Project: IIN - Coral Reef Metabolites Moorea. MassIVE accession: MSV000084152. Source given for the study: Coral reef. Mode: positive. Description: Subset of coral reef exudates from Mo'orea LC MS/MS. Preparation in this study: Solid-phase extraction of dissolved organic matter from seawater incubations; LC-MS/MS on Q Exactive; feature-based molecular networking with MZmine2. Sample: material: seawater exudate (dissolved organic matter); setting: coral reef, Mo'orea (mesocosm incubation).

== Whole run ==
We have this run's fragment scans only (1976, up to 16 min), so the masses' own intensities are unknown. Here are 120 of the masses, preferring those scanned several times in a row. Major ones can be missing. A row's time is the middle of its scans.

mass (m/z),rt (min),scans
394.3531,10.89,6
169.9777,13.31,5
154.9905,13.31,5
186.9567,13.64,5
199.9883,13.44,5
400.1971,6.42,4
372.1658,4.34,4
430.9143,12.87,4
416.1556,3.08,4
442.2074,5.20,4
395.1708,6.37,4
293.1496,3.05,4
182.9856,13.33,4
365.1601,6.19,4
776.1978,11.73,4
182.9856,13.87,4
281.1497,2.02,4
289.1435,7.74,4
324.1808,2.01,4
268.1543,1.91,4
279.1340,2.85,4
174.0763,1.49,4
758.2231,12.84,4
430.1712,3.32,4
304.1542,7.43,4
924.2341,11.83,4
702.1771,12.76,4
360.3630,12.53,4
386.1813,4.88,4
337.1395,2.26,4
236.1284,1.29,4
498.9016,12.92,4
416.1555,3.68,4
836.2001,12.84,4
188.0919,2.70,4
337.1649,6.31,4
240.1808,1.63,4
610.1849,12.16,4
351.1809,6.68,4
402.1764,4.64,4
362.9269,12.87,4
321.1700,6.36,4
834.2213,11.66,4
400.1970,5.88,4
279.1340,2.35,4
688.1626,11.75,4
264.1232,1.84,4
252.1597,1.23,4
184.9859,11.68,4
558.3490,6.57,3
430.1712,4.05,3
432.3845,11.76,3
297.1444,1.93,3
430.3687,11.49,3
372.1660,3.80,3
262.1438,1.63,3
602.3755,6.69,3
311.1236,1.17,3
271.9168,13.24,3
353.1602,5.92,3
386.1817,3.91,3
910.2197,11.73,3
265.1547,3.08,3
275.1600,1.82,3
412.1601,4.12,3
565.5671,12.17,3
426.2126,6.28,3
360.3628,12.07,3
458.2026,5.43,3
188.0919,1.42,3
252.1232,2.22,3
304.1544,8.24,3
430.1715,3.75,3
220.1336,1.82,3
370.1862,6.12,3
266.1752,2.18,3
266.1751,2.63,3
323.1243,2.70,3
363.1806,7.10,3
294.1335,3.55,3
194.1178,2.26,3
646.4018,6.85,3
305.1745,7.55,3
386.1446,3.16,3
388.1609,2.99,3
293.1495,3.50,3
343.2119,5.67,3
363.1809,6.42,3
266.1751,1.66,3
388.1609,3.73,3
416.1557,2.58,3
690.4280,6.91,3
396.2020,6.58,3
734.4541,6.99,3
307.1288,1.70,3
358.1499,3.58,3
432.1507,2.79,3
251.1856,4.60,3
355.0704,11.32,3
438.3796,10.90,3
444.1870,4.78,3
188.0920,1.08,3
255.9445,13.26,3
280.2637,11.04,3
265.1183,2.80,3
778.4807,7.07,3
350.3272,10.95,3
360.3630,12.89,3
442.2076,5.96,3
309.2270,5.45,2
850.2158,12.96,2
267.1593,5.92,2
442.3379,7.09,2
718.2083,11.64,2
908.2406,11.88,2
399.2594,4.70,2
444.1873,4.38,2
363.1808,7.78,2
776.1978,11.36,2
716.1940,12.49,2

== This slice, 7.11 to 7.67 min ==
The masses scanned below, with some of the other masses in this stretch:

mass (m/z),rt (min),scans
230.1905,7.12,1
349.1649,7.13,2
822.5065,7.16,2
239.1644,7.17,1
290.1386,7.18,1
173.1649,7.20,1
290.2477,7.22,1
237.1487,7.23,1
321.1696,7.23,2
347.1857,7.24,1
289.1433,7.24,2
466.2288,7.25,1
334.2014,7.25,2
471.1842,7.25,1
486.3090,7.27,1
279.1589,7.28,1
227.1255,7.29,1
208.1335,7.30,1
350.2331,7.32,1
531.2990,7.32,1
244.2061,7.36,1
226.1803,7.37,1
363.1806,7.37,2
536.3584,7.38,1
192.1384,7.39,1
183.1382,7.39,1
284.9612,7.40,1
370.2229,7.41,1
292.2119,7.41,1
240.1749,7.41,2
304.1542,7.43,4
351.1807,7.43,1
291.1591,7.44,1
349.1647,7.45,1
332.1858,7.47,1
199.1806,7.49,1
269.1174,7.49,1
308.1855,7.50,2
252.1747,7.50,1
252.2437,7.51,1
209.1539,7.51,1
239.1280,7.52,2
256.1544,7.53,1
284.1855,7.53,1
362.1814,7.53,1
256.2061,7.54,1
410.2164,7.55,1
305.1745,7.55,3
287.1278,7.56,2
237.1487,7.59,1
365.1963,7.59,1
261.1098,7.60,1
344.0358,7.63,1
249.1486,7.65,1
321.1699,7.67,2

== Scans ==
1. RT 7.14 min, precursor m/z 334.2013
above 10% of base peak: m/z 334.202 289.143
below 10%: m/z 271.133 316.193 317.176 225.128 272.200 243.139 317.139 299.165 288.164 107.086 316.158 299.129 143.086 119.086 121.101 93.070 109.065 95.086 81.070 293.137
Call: The ion is C19H28NO4+. Confidence 0.99.
Annotated peaks: 334.202 precursor; 317.176 C19H25O4+ (loss of NH3); 299.165 C19H23O3+ (loss of H2O + NH3); 289.143 C17H21O4+ (loss of C2H7N); 271.133 C17H19O3+; 243.139 C16H19O2+ (loss of C3H9NO2); 225.128 C16H17O+; 143.086 C11H11+ (loss of C8H17NO4); 121.101 C9H13+; 119.086 C9H11+; 109.065 C7H9O+; 107.086 C8H11+; 95.086 C7H11+; 93.070 C7H9+; 81.070 C6H9+

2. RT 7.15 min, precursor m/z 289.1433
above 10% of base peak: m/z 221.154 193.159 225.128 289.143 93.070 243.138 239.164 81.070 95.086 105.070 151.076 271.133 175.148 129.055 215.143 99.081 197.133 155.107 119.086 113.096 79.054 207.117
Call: The ion is C17H21O4+. Confidence 1.00.
Annotated peaks: 289.143 precursor; 271.133 C17H19O3+ (loss of H2O); 243.138 C16H19O2+ (loss of CH2O2); 225.128 C16H17O+ (loss of CH2O2 + H2O); 215.143 C15H19O+ (loss of C2H2O3); 207.117 C16H15+; 197.133 C15H17+ (loss of C2H4O4); 175.148 C13H19+ (loss of C4H2O4); 155.107 C9H15O2+ (loss of C8H6O2); 151.076 C9H11O2+ (loss of C8H10O2); 129.055 C6H9O3+ (loss of C11H12O); 119.086 C9H11+ (loss of C8H10O4); 113.096 C7H13O+ (loss of C10H8O3); 105.070 C8H9+ (loss of C9H12O4); 99.081 C6H11O+ (loss of C11H10O3); 95.086 C7H11+ (loss of C10H10O4); 93.070 C7H9+ (loss of C10H12O4); 81.070 C6H9+; 79.054 C6H7+

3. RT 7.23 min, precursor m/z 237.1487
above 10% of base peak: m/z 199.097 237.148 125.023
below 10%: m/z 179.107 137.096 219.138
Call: Likely formula C14H20O3 ([M+H]+, ion C14H21O3+). Some main peaks are unassigned, so the spectrum may be mixed.

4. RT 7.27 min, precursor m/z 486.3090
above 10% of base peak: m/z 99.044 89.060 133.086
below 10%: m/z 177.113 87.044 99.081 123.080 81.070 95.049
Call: Formula candidates: C25H44NO8+ 0.10. By mass alone: 133.086 C6H13O3+, 123.080 C8H11O+, 99.081 C6H11O+, 99.044 C5H7O2+, 89.060 C4H9O2+, 87.044 C4H7O2+, 81.070 C6H9+. Often a marker: 133.086 (polyethylene glycol unit), 89.060 (polyethylene glycol unit); isomers are possible.

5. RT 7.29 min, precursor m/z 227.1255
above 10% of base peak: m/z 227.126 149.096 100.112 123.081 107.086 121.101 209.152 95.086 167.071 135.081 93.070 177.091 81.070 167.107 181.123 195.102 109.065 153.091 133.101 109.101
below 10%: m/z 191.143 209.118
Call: Best ion formula, uncertain: C10H20NaO4+. Confidence 0.64.
Annotated peaks: 227.126 precursor; 167.107 C10H15O2+; 153.091 C9H13O2+; 149.096 C10H13O+; 135.081 C9H11O+; 133.101 C10H13+; 123.081 C8H11O+; 121.101 C9H13+; 109.101 C8H13+; 109.065 C7H9O+; 107.086 C8H11+; 95.086 C7H11+; 93.070 C7H9+; 81.070 C6H9+

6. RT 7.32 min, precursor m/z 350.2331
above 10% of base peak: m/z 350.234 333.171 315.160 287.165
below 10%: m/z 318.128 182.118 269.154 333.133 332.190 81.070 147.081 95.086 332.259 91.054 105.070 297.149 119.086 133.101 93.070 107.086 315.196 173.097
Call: The ion is C20H32NO4+. Confidence 0.91.
Annotated peaks: 350.234 precursor; 315.196 C20H27O3+ (loss of H2O + NH3); 287.165 C18H23O3+; 269.154 C18H21O2+; 182.118 C10H16NO2+ (loss of C10H16O2); 173.097 C12H13O+ (loss of C8H19NO3); 147.081 C10H11O+; 133.101 C10H13+; 119.086 C9H11+; 107.086 C8H11+; 105.070 C8H9+; 95.086 C7H11+; 93.070 C7H9+; 91.054 C7H7+; 81.070 C6H9+

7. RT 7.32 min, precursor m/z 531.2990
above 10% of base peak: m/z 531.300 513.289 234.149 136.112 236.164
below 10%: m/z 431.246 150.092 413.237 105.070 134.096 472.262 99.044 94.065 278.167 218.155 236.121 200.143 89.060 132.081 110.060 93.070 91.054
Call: Formula candidates: C30H44ClN2O4+ 0.16. Neutral losses: H2O to 513.289. By mass alone: 150.092 C9H12NO+, 136.112 C9H14N+, 134.096 C9H12N+, 132.081 C9H10N+, 110.060 C6H8NO+, 105.070 C8H9+, 99.044 C5H7O2+, 94.065 C6H8N+, 93.070 C7H9+, 91.054 C7H7+, 89.060 C4H9O2+.

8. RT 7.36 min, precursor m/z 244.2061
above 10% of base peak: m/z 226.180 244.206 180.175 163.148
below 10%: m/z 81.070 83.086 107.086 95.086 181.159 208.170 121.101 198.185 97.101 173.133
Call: By mass alone: 163.148 C12H19+, 121.101 C9H13+, 107.086 C8H11+, 95.086 C7H11+, 83.086 C6H11+, 81.070 C6H9+.

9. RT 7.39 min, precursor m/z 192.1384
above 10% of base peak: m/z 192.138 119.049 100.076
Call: Tentatively DEET, CCN(CC)C(=O)c1cccc(C)c1 (C12H17NO, [M+H]+). Confidence 0.69. Likely class: Benzene and substituted derivatives.
Structure candidates for C12H17NO [M+H]+, most likely first: DEET, CCN(CC)C(=O)c1cccc(C)c1 0.69; something else 0.31
Annotated peaks: 192.138 precursor; 119.049 C8H7O+ (loss of C4H11N); 100.076 C5H10NO+ (loss of C7H8)

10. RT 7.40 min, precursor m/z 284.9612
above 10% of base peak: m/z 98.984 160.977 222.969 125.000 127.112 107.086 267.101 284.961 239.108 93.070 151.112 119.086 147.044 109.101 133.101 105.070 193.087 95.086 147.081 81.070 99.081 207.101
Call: Tentatively Tris(2-chloroethyl) phosphate, O=P(OCCCl)(OCCCl)OCCCl or a related isomer (C6H12Cl3O4P, [M+H]+). Some main peaks are unassigned, so the spectrum may be mixed.

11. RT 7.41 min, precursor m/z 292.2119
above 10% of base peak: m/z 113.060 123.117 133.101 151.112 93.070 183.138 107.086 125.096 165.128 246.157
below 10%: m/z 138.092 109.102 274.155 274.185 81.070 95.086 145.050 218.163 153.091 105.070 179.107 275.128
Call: Likely formula C14H26O5 ([M+NH4]+, ion C14H30NO5+). Confidence 0.85.
Annotated peaks: 183.138 C11H19O2+; 179.107 C11H15O2+; 165.128 C11H17O+; 153.091 C9H13O2+; 151.112 C10H15O+; 145.050 C6H9O4+; 133.101 C10H13+; 125.096 C8H13O+; 123.117 C9H15+; 113.060 C6H9O2+; 109.102 C8H13+; 107.086 C8H11+; 105.070 C8H9+; 95.086 C7H11+; 93.070 C7H9+; 81.070 C6H9+

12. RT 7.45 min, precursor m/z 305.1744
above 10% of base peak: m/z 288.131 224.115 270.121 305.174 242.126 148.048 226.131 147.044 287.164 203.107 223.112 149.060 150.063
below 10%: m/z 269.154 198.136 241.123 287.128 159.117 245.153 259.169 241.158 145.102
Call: Best ion formula, uncertain: C18H25O4+. The call may need more than this one scan. Some main peaks are unassigned, so the spectrum may be mixed.

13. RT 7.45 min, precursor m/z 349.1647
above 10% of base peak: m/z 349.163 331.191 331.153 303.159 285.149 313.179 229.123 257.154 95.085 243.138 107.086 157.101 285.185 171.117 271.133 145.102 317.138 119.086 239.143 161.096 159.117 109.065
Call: Likely formula C19H24O6 ([M+H]+, ion C19H25O6+). Confidence 0.85.
Annotated peaks: 349.163 precursor; 331.153 C19H23O5+ (loss of H2O); 317.138 C18H21O5+ (loss of CH4O); 303.159 C18H23O4+ (loss of CH2O2); 285.149 C18H21O3+ (loss of CH2O2 + H2O); 271.133 C17H19O3+ (loss of C2H6O3); 257.154 C17H21O2+ (loss of C2H4O4); 243.138 C16H19O2+ (loss of C3H6O4); 239.143 C17H19O+ (loss of C2H6O5); 229.123 C15H17O2+ (loss of C4H8O4); 171.117 C13H15+ (loss of C6H10O6); 161.096 C11H13O+ (loss of C8H12O5); 159.117 C12H15+ (loss of C7H10O6); 157.101 C12H13+ (loss of C7H12O6); 145.102 C11H13+; 119.086 C9H11+; 109.065 C7H9O+; 107.086 C8H11+; 95.085 C7H11+

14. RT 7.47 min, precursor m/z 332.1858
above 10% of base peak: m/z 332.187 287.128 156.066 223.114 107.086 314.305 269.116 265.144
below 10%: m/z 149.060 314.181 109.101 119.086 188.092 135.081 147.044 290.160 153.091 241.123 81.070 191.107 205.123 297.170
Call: The ion is C19H26NO4+. A better scan would help confirm this. Confidence 0.93.
Annotated peaks: 332.187 precursor; 287.128 C17H19O4+ (loss of C2H7N); 265.144 C15H21O4+ (loss of C4H5N); 241.123 C16H17O2+ (loss of C3H9NO2); 205.123 C13H17O2+ (loss of C6H9NO2); 191.107 C12H15O2+ (loss of C7H11NO2); 188.092 C8H14NO4+ (loss of C11H12); 156.066 C7H10NO3+ (loss of C12H16O); 153.091 C9H13O2+ (loss of C10H13NO2); 149.060 C9H9O2+ (loss of C10H17NO2); 147.044 C9H7O2+ (loss of C10H19NO2); 135.081 C9H11O+ (loss of C10H15NO3); 119.086 C9H11+; 109.101 C8H13+; 107.086 C8H11+; 81.070 C6H9+

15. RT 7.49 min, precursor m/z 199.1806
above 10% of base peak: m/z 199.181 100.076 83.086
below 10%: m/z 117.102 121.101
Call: Likely formula C11H22N2O ([M+H]+, ion C11H23N2O+). Confidence 0.99.
Annotated peaks: 199.181 precursor; 121.101 C9H13+; 117.102 C5H13N2O+ (loss of C6H10); 100.076 C5H10NO+ (loss of C6H13N); 83.086 C6H11+ (loss of C5H12N2O)

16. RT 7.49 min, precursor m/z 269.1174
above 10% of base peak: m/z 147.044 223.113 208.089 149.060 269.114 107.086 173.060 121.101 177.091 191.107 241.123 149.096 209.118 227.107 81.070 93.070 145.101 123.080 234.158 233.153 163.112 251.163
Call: The ion is C17H17O3+. Confidence 1.00.
Annotated peaks: 241.123 C16H17O2+ (loss of CO); 227.107 C15H15O2+ (loss of C2H2O); 223.113 C16H15O+ (loss of CH2O2); 208.089 C15H12O+•; 177.091 C11H13O2+ (loss of C6H4O); 173.060 C11H9O2+ (loss of C6H8O); 149.096 C10H13O+ (loss of C7H4O2); 149.060 C9H9O2+ (loss of C8H8O); 147.044 C9H7O2+ (loss of C8H10O); 145.101 C11H13+ (loss of C6H4O3); 123.080 C8H11O+ (loss of C9H6O2); 121.101 C9H13+ (loss of C8H4O3); 107.086 C8H11+ (loss of C9H6O3); 93.070 C7H9+ (loss of C10H8O3); 81.070 C6H9+ (loss of C11H8O3)

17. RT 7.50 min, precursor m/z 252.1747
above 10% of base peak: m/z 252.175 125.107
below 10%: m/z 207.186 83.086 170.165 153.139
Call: Formula candidates: C10H26N3O2S+ 0.39.

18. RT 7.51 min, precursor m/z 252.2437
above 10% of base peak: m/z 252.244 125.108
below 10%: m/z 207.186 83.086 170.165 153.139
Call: Tentatively 2,3-dicyclohexyl-1,1-dimethylguanidine, CN(C)C(=NC1CCCCC1)NC1CCCCC1 (C15H29N3, [M+H]+). Confidence 0.51. Likely class: Organonitrogen compounds.
Structure candidates for C15H29N3 [M+H]+, most likely first: 2,3-dicyclohexyl-1,1-dimethylguanidine, CN(C)C(=NC1CCCCC1)NC1CCCCC1 0.51; something else 0.49
Annotated peaks: 252.244 precursor; 207.186 C13H23N2+ (loss of C2H7N); 170.165 C9H20N3+ (loss of C6H10); 153.139 C9H17N2+ (loss of C6H13N); 125.108 C7H13N2+ (loss of C8H17N); 83.086 C6H11+ (loss of C9H19N3)

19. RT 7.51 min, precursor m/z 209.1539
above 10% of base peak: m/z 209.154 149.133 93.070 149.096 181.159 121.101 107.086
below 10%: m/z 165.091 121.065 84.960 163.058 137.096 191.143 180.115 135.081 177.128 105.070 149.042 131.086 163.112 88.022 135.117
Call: The ion is C13H21O2+. Confidence 1.00.
Annotated peaks: 209.154 precursor; 191.143 C13H19O+ (loss of H2O); 181.159 C12H21O+ (loss of CO); 180.115 C11H16O2+•; 177.128 C12H17O+ (loss of CH4O); 165.091 C10H13O2+ (loss of C3H8); 163.112 C11H15O+ (loss of C2H6O); 149.133 C11H17+ (loss of C2H4O2); 149.096 C10H13O+ (loss of C3H8O); 137.096 C9H13O+ (loss of C4H8O); 135.117 C10H15+ (loss of C3H6O2); 135.081 C9H11O+ (loss of C4H10O); 131.086 C10H11+; 121.101 C9H13+ (loss of C4H8O2); 121.065 C8H9O+ (loss of C5H12O); 107.086 C8H11+ (loss of C5H10O2); 105.070 C8H9+ (loss of C5H12O2); 93.070 C7H9+ (loss of C6H12O2)

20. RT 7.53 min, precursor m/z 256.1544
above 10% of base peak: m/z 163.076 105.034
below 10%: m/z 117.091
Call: Likely formula C13H18O4 ([M+NH4]+, ion C13H22NO4+). Confidence 0.97. Likely class: Benzene and substituted derivatives.
Structure candidates for C13H18O4 [M+NH4]+, most likely first: 1-(2-hydroxypropoxy)propan-2-yl benzoate, CC(O)COCC(C)OC(=O)c1ccccc1 0.28; 1-(1-hydroxypropan-2-yloxy)propan-2-yl benzoate, CC(CO)OCC(C)OC(=O)c1ccccc1 0.09; 2-(2-hydroxypropoxy)propyl benzoate, CC(O)COC(C)COC(=O)c1ccccc1 0.07; 2-(1-hydroxypropan-2-yloxy)propyl benzoate, CC(CO)OC(C)COC(=O)c1ccccc1 0.03; something else 0.53
Annotated peaks: 163.076 C10H11O2+; 117.091 C6H13O2+ (loss of C7H9NO2); 105.034 C7H5O+

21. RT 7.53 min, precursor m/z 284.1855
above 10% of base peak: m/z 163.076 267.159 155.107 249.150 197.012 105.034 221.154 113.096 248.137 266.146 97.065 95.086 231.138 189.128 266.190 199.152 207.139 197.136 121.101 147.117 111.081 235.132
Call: Likely formula C15H22O4 ([M+NH4]+, ion C15H26NO4+). Confidence 0.91.
Annotated peaks: 267.159 C15H23O4+ (loss of NH3); 249.150 C15H21O3+ (loss of H2O + NH3); 235.132 C14H19O3+; 231.138 C15H19O2+ (loss of 2 H2O + NH3); 221.154 C14H21O2+ (loss of CH5NO2); 207.139 C13H19O2+ (loss of C2H7NO2); 189.128 C13H17O+; 155.107 C9H15O2+ (loss of C6H11NO2); 147.117 C11H15+ (loss of C4H11NO4); 121.101 C9H13+ (loss of C6H13NO4); 113.096 C7H13O+ (loss of C8H13NO3); 111.081 C7H11O+ (loss of C8H15NO3); 105.034 C7H5O+; 97.065 C6H9O+ (loss of C9H17NO3); 95.086 C7H11+ (loss of C8H15NO4)

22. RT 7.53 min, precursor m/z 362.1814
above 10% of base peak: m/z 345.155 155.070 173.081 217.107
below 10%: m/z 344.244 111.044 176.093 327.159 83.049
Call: Tentatively 1,4,11,14-tetraoxacycloicosane-5,10,15,20-tetrone, O=C1CCCCC(=O)OCCOC(=O)CCCCC(=O)OCCO1 (C16H24O8, [M+NH4]+). Confidence 0.52. Likely class: Carboxylic acids and derivatives.
Structure candidates for C16H24O8 [M+NH4]+, most likely first: 1,4,11,14-tetraoxacycloicosane-5,10,15,20-tetrone, O=C1CCCCC(=O)OCCOC(=O)CCCCC(=O)OCCO1 0.52; 1,6,11,16-tetraoxacycloicosane-2,5,12,15-tetrone, O=C1CCC(=O)OCCCCOC(=O)CCC(=O)OCCCCO1 0.03; something else 0.45
Annotated peaks: 345.155 C16H25O8+ (loss of NH3); 217.107 C10H17O5+ (loss of C6H11NO3); 176.093 C7H14NO4+ (loss of C9H14O4); 173.081 C8H13O4+ (loss of C8H15NO4); 155.070 C8H11O3+; 111.044 C6H7O2+; 83.049 C5H7O+

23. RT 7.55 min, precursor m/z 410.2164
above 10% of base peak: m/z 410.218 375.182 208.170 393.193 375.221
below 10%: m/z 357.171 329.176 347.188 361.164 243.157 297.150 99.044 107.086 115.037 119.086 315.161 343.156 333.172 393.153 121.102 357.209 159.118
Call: The ion is C21H32NO7+. A better scan would help confirm this. Confidence 0.97.
Annotated peaks: 410.218 precursor; 375.182 C21H27O6+ (loss of H2O + NH3); 361.164 C20H25O6+; 357.171 C21H25O5+ (loss of 2 H2O + NH3); 343.156 C20H23O5+; 329.176 C20H25O4+; 315.161 C19H23O4+; 297.150 C19H21O3+; 208.170 C13H22NO+; 159.118 C12H15+; 121.102 C9H13+; 119.086 C9H11+; 107.086 C8H11+; 99.044 C5H7O2+

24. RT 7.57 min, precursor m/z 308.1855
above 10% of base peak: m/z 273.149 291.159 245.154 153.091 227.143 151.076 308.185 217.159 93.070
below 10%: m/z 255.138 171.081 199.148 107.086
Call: Likely formula C17H22O4 ([M+NH4]+, ion C17H26NO4+). Confidence 0.99.
Annotated peaks: 308.185 precursor; 291.159 C17H23O4+ (loss of NH3); 273.149 C17H21O3+ (loss of H2O + NH3); 255.138 C17H19O2+ (loss of 2 H2O + NH3); 245.154 C16H21O2+ (loss of CH5NO2); 227.143 C16H19O+; 217.159 C15H21O+ (loss of C2H5NO3); 199.148 C15H19+ (loss of C2H7NO4); 153.091 C9H13O2+ (loss of C8H13NO2); 151.076 C9H11O2+ (loss of C8H15NO2); 107.086 C8H11+; 93.070 C7H9+

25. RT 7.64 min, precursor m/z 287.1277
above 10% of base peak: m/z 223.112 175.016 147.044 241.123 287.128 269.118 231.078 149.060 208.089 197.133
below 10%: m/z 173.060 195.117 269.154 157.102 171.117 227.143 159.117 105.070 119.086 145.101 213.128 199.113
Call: The ion is C17H19O4+. Confidence 1.00.
Annotated peaks: 287.128 precursor; 269.118 C17H17O3+ (loss of H2O); 241.123 C16H17O2+ (loss of CH2O2); 223.112 C16H15O+ (loss of CH2O2 + H2O); 213.128 C15H17O+ (loss of C2H2O3); 208.089 C15H12O+•; 199.113 C14H15O+ (loss of C3H4O3); 197.133 C15H17+ (loss of C2H2O4); 195.117 C15H15+ (loss of C2H4O4); 173.060 C11H9O2+ (loss of C6H10O2); 171.117 C13H15+ (loss of C4H4O4); 159.117 C12H15+ (loss of C5H4O4); 157.102 C12H13+ (loss of C5H6O4); 149.060 C9H9O2+ (loss of C8H10O2); 147.044 C9H7O2+ (loss of C8H12O2); 145.101 C11H13+ (loss of C6H6O4); 119.086 C9H11+ (loss of C8H8O4); 105.070 C8H9+ (loss of C9H10O4)

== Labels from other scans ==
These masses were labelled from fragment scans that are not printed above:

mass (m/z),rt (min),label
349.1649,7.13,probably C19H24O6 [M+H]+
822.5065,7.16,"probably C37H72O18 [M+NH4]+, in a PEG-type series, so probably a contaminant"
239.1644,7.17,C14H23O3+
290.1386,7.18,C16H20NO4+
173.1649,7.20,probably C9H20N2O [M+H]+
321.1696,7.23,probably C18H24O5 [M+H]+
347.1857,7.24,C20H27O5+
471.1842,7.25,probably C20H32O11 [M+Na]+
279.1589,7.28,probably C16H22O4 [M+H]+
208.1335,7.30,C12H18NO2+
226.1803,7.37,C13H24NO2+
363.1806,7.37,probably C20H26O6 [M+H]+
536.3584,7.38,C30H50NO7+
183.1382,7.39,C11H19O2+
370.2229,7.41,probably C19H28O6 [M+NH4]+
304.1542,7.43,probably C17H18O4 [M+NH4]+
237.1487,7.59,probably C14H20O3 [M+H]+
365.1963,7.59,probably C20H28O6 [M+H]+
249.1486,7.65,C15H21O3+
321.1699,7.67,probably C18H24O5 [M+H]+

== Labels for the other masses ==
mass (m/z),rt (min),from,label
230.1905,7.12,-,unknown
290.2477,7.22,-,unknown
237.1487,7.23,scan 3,probably C14H20O3 [M+H]+ (the spectrum may be mixed)
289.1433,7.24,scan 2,C17H21O4+
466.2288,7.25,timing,probably [M+NH4]+ of the molecule that gives 471.1842 (C20H32O11)
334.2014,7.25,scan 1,C19H28NO4+
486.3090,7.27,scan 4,unknown
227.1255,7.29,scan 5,tentatively C10H20NaO4+
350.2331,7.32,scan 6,C20H32NO4+
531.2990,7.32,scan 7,unknown
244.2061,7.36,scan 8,unknown
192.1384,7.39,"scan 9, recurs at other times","tentatively DEET, C12H17NO [M+H]+ (perhaps background, or a peak's tail)"
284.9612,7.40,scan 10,"tentatively Tris(2-chloroethyl) phosphate or an isomer, C6H12Cl3O4P [M+H]+ (the spectrum may be mixed), usually a lab contaminant"
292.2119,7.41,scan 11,probably C14H26O5 [M+NH4]+
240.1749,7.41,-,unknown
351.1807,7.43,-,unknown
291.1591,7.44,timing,probably [M+H]+ of the molecule that gives 308.1855 (C17H22O4)
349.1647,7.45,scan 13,probably C19H24O6 [M+H]+
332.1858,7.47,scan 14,probably C19H26NO4+
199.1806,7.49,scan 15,probably C11H22N2O [M+H]+
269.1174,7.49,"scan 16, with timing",probably [M+H-H2O]+ of the molecule that gives 304.1542 (C17H18O4)
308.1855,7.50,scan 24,probably C17H22O4 [M+NH4]+
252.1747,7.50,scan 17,unknown
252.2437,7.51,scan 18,"tentatively 2,3-dicyclohexyl-1,1-dimethylguanidine, C15H29N3 [M+H]+, usually a lab contaminant"
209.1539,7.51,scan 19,C13H21O2+
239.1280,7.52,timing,probably [M+H]+ of the molecule that gives 256.1544 (C13H18O4)
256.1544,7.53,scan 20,probably C13H18O4 [M+NH4]+
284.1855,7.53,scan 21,probably C15H22O4 [M+NH4]+
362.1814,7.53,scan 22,"tentatively 1,4,11,14-tetraoxacycloicosane-5,10,15,20-tetrone, C16H24O8 [M+NH4]+, usually a lab contaminant"
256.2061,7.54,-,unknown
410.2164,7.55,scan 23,probably C21H32NO7+
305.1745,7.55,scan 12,tentatively C18H25O4+ (the spectrum may be mixed)
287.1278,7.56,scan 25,C17H19O4+
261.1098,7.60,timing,probably [M+Na]+ of the molecule that gives 256.1544 (C13H18O4)
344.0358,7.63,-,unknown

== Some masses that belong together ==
- At 7.25 min, 2 masses probably come from one molecule, C20H32O11: 471.1842 [M+Na]+ and 466.2288 [M+NH4]+.
- At 7.43 min, 2 masses probably come from one molecule, C17H18O4: 304.1542 [M+NH4]+ and 269.1174 [M+H-H2O]+.
- At 7.50 min, 2 masses probably come from one molecule, C17H22O4: 308.1855 [M+NH4]+ and 291.1591 [M+H]+.
- At 7.53 min, 3 masses probably come from one molecule, C13H18O4: 256.1544 [M+NH4]+, 239.1280 [M+H]+ and 261.1098 [M+Na]+.